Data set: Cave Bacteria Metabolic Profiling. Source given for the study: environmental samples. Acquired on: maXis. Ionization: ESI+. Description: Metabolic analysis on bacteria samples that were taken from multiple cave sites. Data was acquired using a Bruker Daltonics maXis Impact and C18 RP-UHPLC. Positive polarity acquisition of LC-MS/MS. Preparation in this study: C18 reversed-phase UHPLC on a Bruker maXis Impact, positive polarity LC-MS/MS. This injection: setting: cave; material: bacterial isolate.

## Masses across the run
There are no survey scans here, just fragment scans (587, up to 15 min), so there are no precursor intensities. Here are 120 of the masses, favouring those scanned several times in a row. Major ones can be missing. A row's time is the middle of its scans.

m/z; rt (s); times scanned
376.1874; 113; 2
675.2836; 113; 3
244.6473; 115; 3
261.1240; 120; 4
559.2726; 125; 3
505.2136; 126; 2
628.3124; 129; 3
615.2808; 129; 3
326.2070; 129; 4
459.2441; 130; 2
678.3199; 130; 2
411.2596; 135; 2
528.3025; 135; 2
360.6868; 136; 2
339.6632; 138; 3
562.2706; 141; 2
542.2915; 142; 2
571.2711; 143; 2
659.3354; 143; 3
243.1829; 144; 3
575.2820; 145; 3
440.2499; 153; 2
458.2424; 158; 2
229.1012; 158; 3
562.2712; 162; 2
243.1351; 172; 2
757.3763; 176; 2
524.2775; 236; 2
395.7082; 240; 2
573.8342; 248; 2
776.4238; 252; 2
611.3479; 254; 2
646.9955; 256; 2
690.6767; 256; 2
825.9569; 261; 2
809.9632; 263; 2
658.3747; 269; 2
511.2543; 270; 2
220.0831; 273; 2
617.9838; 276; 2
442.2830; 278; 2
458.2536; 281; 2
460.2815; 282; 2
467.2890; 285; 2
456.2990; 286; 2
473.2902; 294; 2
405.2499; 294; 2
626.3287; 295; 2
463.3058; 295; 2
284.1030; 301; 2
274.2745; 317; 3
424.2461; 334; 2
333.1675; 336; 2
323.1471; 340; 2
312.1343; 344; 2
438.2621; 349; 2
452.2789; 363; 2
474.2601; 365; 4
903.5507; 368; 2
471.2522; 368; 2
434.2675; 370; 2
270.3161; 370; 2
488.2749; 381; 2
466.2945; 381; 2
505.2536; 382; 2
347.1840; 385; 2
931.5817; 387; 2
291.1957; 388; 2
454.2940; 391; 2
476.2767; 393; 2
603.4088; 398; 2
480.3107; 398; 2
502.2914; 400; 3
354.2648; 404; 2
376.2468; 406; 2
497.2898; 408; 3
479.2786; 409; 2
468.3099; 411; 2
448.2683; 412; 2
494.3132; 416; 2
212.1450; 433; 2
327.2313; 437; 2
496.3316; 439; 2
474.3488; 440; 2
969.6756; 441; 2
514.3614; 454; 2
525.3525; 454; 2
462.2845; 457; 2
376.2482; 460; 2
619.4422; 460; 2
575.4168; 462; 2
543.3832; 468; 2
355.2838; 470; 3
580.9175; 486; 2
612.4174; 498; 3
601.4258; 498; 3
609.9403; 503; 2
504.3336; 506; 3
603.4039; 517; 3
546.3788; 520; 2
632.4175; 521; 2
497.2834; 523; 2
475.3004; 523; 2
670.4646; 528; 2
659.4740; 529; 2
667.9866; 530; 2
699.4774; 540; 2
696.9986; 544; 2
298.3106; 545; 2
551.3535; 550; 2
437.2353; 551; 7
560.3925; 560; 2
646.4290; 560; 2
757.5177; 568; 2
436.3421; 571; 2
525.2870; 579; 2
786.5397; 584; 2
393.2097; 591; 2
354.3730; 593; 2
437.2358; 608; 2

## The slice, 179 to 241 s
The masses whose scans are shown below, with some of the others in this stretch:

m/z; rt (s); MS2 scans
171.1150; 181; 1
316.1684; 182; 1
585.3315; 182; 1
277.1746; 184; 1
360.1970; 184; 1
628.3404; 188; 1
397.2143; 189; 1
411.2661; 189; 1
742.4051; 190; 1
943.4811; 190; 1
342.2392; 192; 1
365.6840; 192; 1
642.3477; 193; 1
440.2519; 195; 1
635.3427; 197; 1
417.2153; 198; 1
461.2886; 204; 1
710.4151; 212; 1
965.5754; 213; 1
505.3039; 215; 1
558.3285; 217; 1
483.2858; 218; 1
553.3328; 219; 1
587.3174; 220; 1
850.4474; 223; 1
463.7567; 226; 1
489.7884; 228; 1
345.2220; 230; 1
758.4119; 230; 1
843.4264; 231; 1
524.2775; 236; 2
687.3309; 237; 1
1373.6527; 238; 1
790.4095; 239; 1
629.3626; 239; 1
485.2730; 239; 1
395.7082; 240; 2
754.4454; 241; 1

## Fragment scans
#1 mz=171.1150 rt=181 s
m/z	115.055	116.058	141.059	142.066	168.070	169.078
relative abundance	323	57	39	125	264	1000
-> Ion formula probably C8H15N2O2+. Much of the strong signal is not assigned to this ion.

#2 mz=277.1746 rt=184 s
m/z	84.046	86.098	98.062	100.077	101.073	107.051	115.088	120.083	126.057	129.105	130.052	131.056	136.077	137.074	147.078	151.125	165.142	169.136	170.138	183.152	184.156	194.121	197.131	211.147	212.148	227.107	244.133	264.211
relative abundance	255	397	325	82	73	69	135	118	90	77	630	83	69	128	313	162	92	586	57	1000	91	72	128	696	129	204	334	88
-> Small ions: 169.136 C9H17N2O+, 115.088 C5H11N2O+, 101.073 C4H9N2O+, 98.062 C5H8NO+, 86.098 C5H12N+, 84.046 C4H6NO+. Formula: undetermined. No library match.

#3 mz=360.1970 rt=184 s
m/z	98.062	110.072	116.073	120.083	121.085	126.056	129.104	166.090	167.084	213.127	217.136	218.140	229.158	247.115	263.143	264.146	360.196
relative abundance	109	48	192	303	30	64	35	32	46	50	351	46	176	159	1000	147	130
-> C16H30N3O4S+; most likely C16H29N3O4S as [M+H]+. No structure assigned. A better scan would help confirm this. Confidence 0.83.
Annotated peaks: 98.062 C5H8NO+ | 110.072 C5H8N3+ | 116.073 C5H10NO2+ | 126.056 C6H8NO2+ | 213.127 C15H17O+ | 217.136 C10H21N2OS+ | 247.115 C15H19OS+ | 263.143 C11H23N2O3S+ | 360.196 precursor
Structure candidates for C16H29N3O4S [M+H]+, most likely first: Met-Pro-Ile, CCC(C)C(NC(=O)C1CCCN1C(=O)C(N)CCSC)C(=O)O (0.21) | Met-Pro-Leu, CSCCC(N)C(=O)N1CCCC1C(=O)NC(CC(C)C)C(=O)O (0.17) | something else (0.62)

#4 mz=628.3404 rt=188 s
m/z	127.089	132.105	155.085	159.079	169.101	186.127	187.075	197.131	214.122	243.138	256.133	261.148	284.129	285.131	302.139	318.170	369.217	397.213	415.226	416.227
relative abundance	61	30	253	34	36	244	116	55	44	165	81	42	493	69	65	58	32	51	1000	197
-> Candidate ion formulas, none certain: C35H51NO7P+, score 0.19. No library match.

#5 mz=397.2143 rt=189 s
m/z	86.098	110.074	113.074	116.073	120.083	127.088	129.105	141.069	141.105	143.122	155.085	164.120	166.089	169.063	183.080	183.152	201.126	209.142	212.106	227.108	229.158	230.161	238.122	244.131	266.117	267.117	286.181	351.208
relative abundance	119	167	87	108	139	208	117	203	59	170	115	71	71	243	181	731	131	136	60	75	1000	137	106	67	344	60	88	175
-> Losses from the precursor: CH2O2 to 351.208. Small ions: 127.088 C6H11N2O+, 86.098 C5H12N+. Formula: undetermined. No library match.

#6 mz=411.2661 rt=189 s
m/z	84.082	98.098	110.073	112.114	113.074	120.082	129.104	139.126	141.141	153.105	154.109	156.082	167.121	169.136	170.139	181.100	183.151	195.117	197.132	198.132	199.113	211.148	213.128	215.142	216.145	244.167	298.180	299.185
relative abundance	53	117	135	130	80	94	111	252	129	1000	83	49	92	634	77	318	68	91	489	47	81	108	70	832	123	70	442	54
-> Ion formula probably C20H35N4O5+. Confidence 0.77.
Annotated peaks: 84.082 C5H10N+ | 98.098 C6H12N+ | 112.114 C7H14N+ | 120.082 C8H10N+ | 141.141 C8H17N2+ | 156.082 C11H10N+ | 181.100 C14H13+ | 183.151 C10H19N2O+ | 195.117 C15H15+ | 197.132 C15H17+ | 199.113 C14H15O+ | 211.148 C16H19+ | 213.128 C15H17O+ | 215.142 C15H19O+

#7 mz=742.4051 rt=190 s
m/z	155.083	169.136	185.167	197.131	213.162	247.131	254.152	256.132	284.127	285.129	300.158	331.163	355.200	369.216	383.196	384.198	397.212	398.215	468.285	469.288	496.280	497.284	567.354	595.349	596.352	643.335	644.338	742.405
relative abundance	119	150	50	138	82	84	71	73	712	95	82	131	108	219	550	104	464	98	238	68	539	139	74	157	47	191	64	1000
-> Tentatively CCC(C)C(NC(=O)C(CCC(=O)O)NC(=O)CNC(=O)C1CCCN1C(=O)C(N)C(C)C)C(=O)NC(C(=O)NC(CCC(=O)O)C(=O)O)C(C)C or a related isomer (C33H55N7O12, [M+H]+). Confidence 0.62.
Annotated peaks: 155.083 C7H11N2O2+ | 169.136 C9H17N2O+ | 185.167 C10H21N2O+ | 643.335 C28H47N6O11+ | 742.405 precursor

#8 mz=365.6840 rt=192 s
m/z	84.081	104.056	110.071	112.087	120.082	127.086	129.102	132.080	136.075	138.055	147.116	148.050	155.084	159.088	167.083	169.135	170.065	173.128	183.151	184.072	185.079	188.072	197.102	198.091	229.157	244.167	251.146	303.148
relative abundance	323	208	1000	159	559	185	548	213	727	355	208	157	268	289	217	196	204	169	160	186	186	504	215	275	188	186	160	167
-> Small ions: 84.081 C5H10N+. Formula: undetermined. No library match.

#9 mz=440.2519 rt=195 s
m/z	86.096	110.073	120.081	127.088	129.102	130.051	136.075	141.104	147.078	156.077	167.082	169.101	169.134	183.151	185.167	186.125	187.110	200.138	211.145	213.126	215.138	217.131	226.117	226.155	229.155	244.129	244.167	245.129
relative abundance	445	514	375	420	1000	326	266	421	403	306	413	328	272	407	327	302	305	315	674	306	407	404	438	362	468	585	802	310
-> C20H34N5O6+; most likely C20H33N5O6 as [M+H]+. No structure assigned. A better scan would help confirm this. Confidence 0.80.
Annotated peaks: 86.096 C5H12N+ | 120.081 C8H10N+ | 127.088 C6H11N2O+ | 129.102 C6H13N2O+ | 130.051 C5H8NO3+ | 136.075 C8H10NO+ | 141.104 C7H13N2O+ | 147.078 C5H11N2O3+ | 156.077 C6H10N3O2+ | 167.082 C8H11N2O2+ | 169.101 C13H13+ | 169.134 C9H17N2O+ | 183.151 C10H19N2O+ | 200.138 C9H18N3O2+ | 211.145 C11H19N2O2+ | 213.126 C15H17O+ | 217.131 C8H17N4O3+ | 226.155 C11H20N3O2+ | 229.155 C11H21N2O3+ | 244.129 C10H18N3O4+ | 245.129 C14H17N2O2+
Structure candidates for C20H33N5O6 [M+H]+, most likely first: CCC(C)C(NC(=O)C1CCCN1C(=O)C1CCCN1C(=O)C(N)CC(N)=O)C(=O)O (in silico) (0.06) | CC(C)CC(NC(=O)C1CCCN1C(=O)C1CCCN1C(=O)C(N)CC(N)=O)C(=O)O (in silico) (0.04) | something else (0.90)

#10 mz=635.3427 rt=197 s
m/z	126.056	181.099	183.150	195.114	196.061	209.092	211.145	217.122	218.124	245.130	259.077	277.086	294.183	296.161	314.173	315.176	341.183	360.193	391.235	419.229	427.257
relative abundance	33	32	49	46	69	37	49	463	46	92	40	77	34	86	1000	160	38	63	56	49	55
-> C30H47N6O9+; most likely C30H46N6O9 as [M+H]+. No structure assigned. Confidence 0.76.
Annotated peaks: 183.150 C10H19N2O+ | 195.114 C10H15N2O2+ | 211.145 C11H19N2O2+ | 245.130 C14H17N2O2+ | 296.161 C14H22N3O4+ | 360.193 C19H26N3O4+
Structure candidates for C30H46N6O9 [M+H]+, most likely first: CC(C)CC(NC(=O)C1CCCN1C(=O)C1CCC(=O)N1)C(=O)N1CCCC1C(=O)N1CCCC1C(=O)NC(C(=O)O)C(C)O (in silico) (0.10) | CCC(C)C(NC(=O)C1CCCN1C(=O)C1CCC(=O)N1)C(=O)N1CCCC1C(=O)N1CCCC1C(=O)NC(C(=O)O)C(C)O (in silico) (0.03) | something else (0.87)

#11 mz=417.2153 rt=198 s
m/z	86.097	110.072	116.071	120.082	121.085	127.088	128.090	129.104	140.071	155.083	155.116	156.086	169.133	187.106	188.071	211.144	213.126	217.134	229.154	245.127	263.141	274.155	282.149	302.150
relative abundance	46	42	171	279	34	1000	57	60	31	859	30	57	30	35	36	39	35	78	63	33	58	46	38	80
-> C21H29N4O5+; most likely C21H28N4O5 as [M+H]+. No structure assigned. Confidence 0.94. Class: Polypeptides.
Annotated peaks: 86.097 C5H12N+ | 110.072 C5H8N3+ | 116.071 C5H10NO2+ | 120.082 C8H10N+ | 127.088 C6H11N2O+ | 129.104 C6H13N2O+ | 155.083 C7H11N2O2+ | 217.134 C13H17N2O+ | 229.154 C11H21N2O3+ | 274.155 C15H20N3O2+ | 302.150 C16H20N3O3+
Structure candidates for C21H28N4O5 [M+H]+, most likely first: NC(Cc1ccccc1)C(=O)N1CCCC1C(=O)NCC(=O)N1CCCC1C(=O)O (0.34) | NCC(=O)N1CCCC1C(=O)NC(Cc1ccccc1)C(=O)N1CCCC1C(=O)O (in silico) (0.12) | something else (0.54)

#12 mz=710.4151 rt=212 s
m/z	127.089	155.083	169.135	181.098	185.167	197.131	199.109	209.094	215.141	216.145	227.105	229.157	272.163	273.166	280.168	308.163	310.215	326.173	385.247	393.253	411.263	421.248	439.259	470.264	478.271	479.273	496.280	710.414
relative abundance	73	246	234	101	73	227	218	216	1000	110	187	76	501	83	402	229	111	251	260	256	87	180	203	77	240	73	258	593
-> Tentatively CC(C)CC(NC(=O)C(NC(=O)C1CCCN1C(=O)C(N)CCC(=O)O)C(C)C)C(=O)NCC(=O)N1CCCC1C(=O)NC(C(=O)O)C(C)C or a related isomer (C33H55N7O10, [M+H]+). Confidence 0.66. Class: Polypeptides.
Annotated peaks: 155.083 C7H11N2O2+ | 169.135 C9H17N2O+ | 181.098 C9H13N2O2+ | 185.167 C10H21N2O+ | 199.109 C9H15N2O3+ | 496.280 C23H38N5O7+ | 710.414 precursor

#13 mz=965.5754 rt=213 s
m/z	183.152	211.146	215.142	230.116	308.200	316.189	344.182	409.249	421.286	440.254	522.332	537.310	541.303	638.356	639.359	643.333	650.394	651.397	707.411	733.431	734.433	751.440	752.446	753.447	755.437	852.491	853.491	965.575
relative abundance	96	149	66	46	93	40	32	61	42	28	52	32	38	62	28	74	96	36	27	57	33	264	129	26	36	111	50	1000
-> C45H77N10O13+; most likely C45H76N10O13 as [M+H]+. No structure assigned. Confidence 0.85. Class: Polypeptides.
Annotated peaks: 215.142 C15H19O+ | 965.575 precursor
Structure candidates for C45H76N10O13 [M+H]+, most likely first: CCC(C)C(N)C(=O)N1CCCC1C(=O)N1CCCC1C(=O)NC(CC(C)C)C(=O)NC(C(=O)NC(CCC(N)=O)C(=O)NC(C(=O)N1CCCC1C(=O)NC(C(=O)O)C(C)C)C(C)O)C(C)O (0.51) | something else (0.49)

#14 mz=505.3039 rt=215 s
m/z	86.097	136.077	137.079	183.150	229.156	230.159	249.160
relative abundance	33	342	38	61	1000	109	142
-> Tentatively CCC(C)C(NC(=O)C1CCCN1C(=O)C(NC(=O)C(N)Cc1ccc(O)cc1)C(C)CC)C(=O)O or a related isomer (C26H40N4O6, [M+H]+). Confidence 0.53. Class: Polypeptides.
Annotated peaks: 136.077 C8H10NO+ | 183.150 C10H19N2O+ | 249.160 C14H21N2O2+
Structure candidates for C26H40N4O6 [M+H]+, most likely first: CCC(C)C(NC(=O)C1CCCN1C(=O)C(NC(=O)C(N)Cc1ccc(O)cc1)C(C)CC)C(=O)O (0.38) | CCC(C)C(NC(=O)C1CCCN1C(=O)C(CC(C)C)NC(=O)C(N)Cc1ccc(O)cc1)C(=O)O (in silico) (0.03) | CCC(C)C(NC(=O)C(N)Cc1ccc(O)cc1)C(=O)N1CCCC1C(=O)NC(CC(C)C)C(=O)O (in silico) (0.03) | something else (0.56)

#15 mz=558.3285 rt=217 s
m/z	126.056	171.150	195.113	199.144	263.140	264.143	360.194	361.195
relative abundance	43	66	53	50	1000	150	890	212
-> [M+H]+ of C29H43N5O6; probably CC(C)C(N)C(=O)NC(C(=O)N1CCCC1C(=O)N1CCCC1C(=O)NC(Cc1ccccc1)C(=O)O)C(C)C or a near isomer. Confidence 0.78. Class: Polypeptides.
Annotated peaks: 126.056 C6H8NO2+ | 171.150 C9H19N2O+ | 195.113 C10H15N2O2+ | 199.144 C10H19N2O2+ | 360.194 C19H26N3O4+

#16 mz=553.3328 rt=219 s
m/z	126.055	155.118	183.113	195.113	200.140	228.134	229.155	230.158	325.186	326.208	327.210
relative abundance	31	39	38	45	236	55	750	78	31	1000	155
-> C26H45N6O7+; most likely C26H44N6O7 as [M+H]+. No structure assigned. Confidence 0.89. Class: Polypeptides.
Annotated peaks: 195.113 C10H15N2O2+ | 200.140 C9H18N3O2+ | 228.134 C10H18N3O3+ | 229.155 C11H21N2O3+
Structure candidates for C26H44N6O7 [M+H]+, most likely first: CCC(C)C(NC(=O)C(N)CC(N)=O)C(=O)N1CCCC1C(=O)N1CCCC1C(=O)NC(CC(C)C)C(=O)O (0.47) | something else (0.53)

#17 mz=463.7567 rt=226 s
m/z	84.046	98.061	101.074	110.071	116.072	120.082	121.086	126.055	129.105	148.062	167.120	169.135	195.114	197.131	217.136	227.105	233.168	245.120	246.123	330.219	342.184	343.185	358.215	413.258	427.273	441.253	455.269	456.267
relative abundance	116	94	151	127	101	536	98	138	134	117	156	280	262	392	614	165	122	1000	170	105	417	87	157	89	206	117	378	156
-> Small ions: 167.120 C9H15N2O+, 116.072 C5H10NO2+, 84.046 C4H6NO+. Formula: undetermined. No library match.

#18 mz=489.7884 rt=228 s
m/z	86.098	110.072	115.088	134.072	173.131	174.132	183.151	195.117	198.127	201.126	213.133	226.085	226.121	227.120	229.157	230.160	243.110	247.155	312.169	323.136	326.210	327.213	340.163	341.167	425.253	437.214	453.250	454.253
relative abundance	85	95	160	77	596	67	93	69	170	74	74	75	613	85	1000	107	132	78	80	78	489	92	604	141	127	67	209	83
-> Small ions: 115.088 C5H11N2O+, 86.098 C5H12N+. Formula: undetermined. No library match.

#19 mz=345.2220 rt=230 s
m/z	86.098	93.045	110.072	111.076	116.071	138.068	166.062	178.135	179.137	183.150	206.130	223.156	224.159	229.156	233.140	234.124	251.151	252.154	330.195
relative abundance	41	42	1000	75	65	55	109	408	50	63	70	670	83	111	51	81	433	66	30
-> Reads as magnesium adduct ion (MgC13H34N2O5Na+). Confidence 0.51.

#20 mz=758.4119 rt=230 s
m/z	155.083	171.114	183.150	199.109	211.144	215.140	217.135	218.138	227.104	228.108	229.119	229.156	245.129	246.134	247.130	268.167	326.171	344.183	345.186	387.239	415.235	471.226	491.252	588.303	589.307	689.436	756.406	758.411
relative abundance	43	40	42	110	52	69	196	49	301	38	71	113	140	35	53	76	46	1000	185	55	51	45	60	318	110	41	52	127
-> C37H56N7O10+; most likely C37H55N7O10 as [M+H]+. No structure assigned. Confidence 0.86. Class: Carboxylic acids and derivatives.
Annotated peaks: 155.083 C7H11N2O2+ | 171.114 C8H15N2O2+ | 183.150 C10H19N2O+ | 199.109 C9H15N2O3+ | 211.144 C11H19N2O2+ | 215.140 C10H19N2O3+ | 217.135 C13H17N2O+ | 229.156 C11H21N2O3+ | 245.129 C14H17N2O2+
Structure candidates for C37H55N7O10 [M+H]+, most likely first: CC(NC(=O)C(N)C(C)C)C(=O)N1CCCC1C(=O)NC(Cc1ccccc1)C(=O)N1CCCC1C(=O)NC(CCC(=O)O)C(=O)NC(C(=O)O)C(C)C (in silico) (0.22) | something else (0.78)

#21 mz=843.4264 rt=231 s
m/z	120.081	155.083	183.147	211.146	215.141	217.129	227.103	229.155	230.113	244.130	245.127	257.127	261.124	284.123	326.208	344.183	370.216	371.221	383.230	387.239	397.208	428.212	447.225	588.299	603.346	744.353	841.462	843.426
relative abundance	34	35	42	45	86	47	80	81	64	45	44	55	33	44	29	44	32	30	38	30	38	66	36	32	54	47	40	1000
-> Ion formula probably C38H60N8NaO12+. Another ion of the same compound would help confirm this. Confidence 0.55.
Annotated peaks: 120.081 C8H10N+ | 843.426 precursor

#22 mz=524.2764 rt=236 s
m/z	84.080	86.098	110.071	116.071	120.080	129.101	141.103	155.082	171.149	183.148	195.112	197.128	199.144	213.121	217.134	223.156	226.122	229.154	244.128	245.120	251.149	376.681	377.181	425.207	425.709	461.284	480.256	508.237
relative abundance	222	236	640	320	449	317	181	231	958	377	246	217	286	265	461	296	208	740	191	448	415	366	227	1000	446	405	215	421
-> Small ions: 116.071 C5H10NO2+, 86.098 C5H12N+, 84.080 C5H10N+. Formula: undetermined. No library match.

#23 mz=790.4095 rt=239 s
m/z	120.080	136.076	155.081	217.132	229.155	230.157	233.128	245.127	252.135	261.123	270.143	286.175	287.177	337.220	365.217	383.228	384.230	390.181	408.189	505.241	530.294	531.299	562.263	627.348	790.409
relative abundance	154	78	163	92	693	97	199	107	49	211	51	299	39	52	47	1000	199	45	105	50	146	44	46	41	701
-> [M+H]+ of C41H55N7O9; probably CCC(C)C(NC(=O)C1CCCN1C(=O)CNC(=O)C1CCCN1C(=O)C(Cc1ccccc1)NC(=O)C1CCCN1C(=O)C(N)Cc1ccc(O)cc1)C(=O)O or a near isomer. Confidence 0.73.
Annotated peaks: 120.080 C8H10N+ | 136.076 C8H10NO+ | 155.081 C7H11N2O2+ | 229.155 C11H21N2O3+ | 233.128 C13H17N2O2+ | 252.135 C12H18N3O3+ | 261.123 C14H17N2O3+ | 790.409 precursor

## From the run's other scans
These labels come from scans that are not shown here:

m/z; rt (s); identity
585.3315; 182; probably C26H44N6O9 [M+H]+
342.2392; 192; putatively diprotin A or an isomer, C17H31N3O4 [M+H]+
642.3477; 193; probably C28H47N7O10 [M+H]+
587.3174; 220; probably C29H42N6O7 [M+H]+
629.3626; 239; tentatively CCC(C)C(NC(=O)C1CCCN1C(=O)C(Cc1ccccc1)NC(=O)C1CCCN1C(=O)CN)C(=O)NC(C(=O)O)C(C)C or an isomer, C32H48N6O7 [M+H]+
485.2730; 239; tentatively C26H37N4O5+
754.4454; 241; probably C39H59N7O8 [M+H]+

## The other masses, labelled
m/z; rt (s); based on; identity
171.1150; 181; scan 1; tentatively C8H15N2O2+ (the spectrum may be mixed)
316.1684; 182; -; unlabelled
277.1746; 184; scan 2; unlabelled
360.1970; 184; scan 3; probably C16H29N3O4S [M+H]+
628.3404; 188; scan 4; unlabelled
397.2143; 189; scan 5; unlabelled
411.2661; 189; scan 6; tentatively C20H35N4O5+
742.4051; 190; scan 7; tentatively CCC(C)C(NC(=O)C(CCC(=O)O)NC(=O)CNC(=O)C1CCCN1C(=O)C(N)C(C)C)C(=O)NC(C(=O)NC(CCC(=O)O)C(=O)O)C(C)C or an isomer, C33H55N7O12 [M+H]+
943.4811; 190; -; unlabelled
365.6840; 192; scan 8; unlabelled
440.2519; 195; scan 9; probably C20H33N5O6 [M+H]+
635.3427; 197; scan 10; probably C30H46N6O9 [M+H]+
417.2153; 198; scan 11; probably C21H28N4O5 [M+H]+
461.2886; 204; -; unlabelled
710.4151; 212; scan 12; tentatively CC(C)CC(NC(=O)C(NC(=O)C1CCCN1C(=O)C(N)CCC(=O)O)C(C)C)C(=O)NCC(=O)N1CCCC1C(=O)NC(C(=O)O)C(C)C or an isomer, C33H55N7O10 [M+H]+
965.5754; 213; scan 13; probably C45H76N10O13 [M+H]+
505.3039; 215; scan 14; tentatively CCC(C)C(NC(=O)C1CCCN1C(=O)C(NC(=O)C(N)Cc1ccc(O)cc1)C(C)CC)C(=O)O or an isomer, C26H40N4O6 [M+H]+
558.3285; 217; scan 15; likely CC(C)C(N)C(=O)NC(C(=O)N1CCCC1C(=O)N1CCCC1C(=O)NC(Cc1ccccc1)C(=O)O)C(C)C or an isomer, C29H43N5O6 [M+H]+
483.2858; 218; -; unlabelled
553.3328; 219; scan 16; probably C26H44N6O7 [M+H]+
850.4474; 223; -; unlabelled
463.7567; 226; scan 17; unlabelled
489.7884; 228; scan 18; unlabelled
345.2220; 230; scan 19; probably a magnesium adduct ion
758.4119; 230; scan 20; probably C37H55N7O10 [M+H]+
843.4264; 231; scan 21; tentatively C38H60N8NaO12+
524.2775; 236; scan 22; unlabelled
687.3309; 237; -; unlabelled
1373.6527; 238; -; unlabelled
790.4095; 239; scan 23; likely CCC(C)C(NC(=O)C1CCCN1C(=O)CNC(=O)C1CCCN1C(=O)C(Cc1ccccc1)NC(=O)C1CCCN1C(=O)C(N)Cc1ccc(O)cc1)C(=O)O or an isomer, C41H55N7O9 [M+H]+
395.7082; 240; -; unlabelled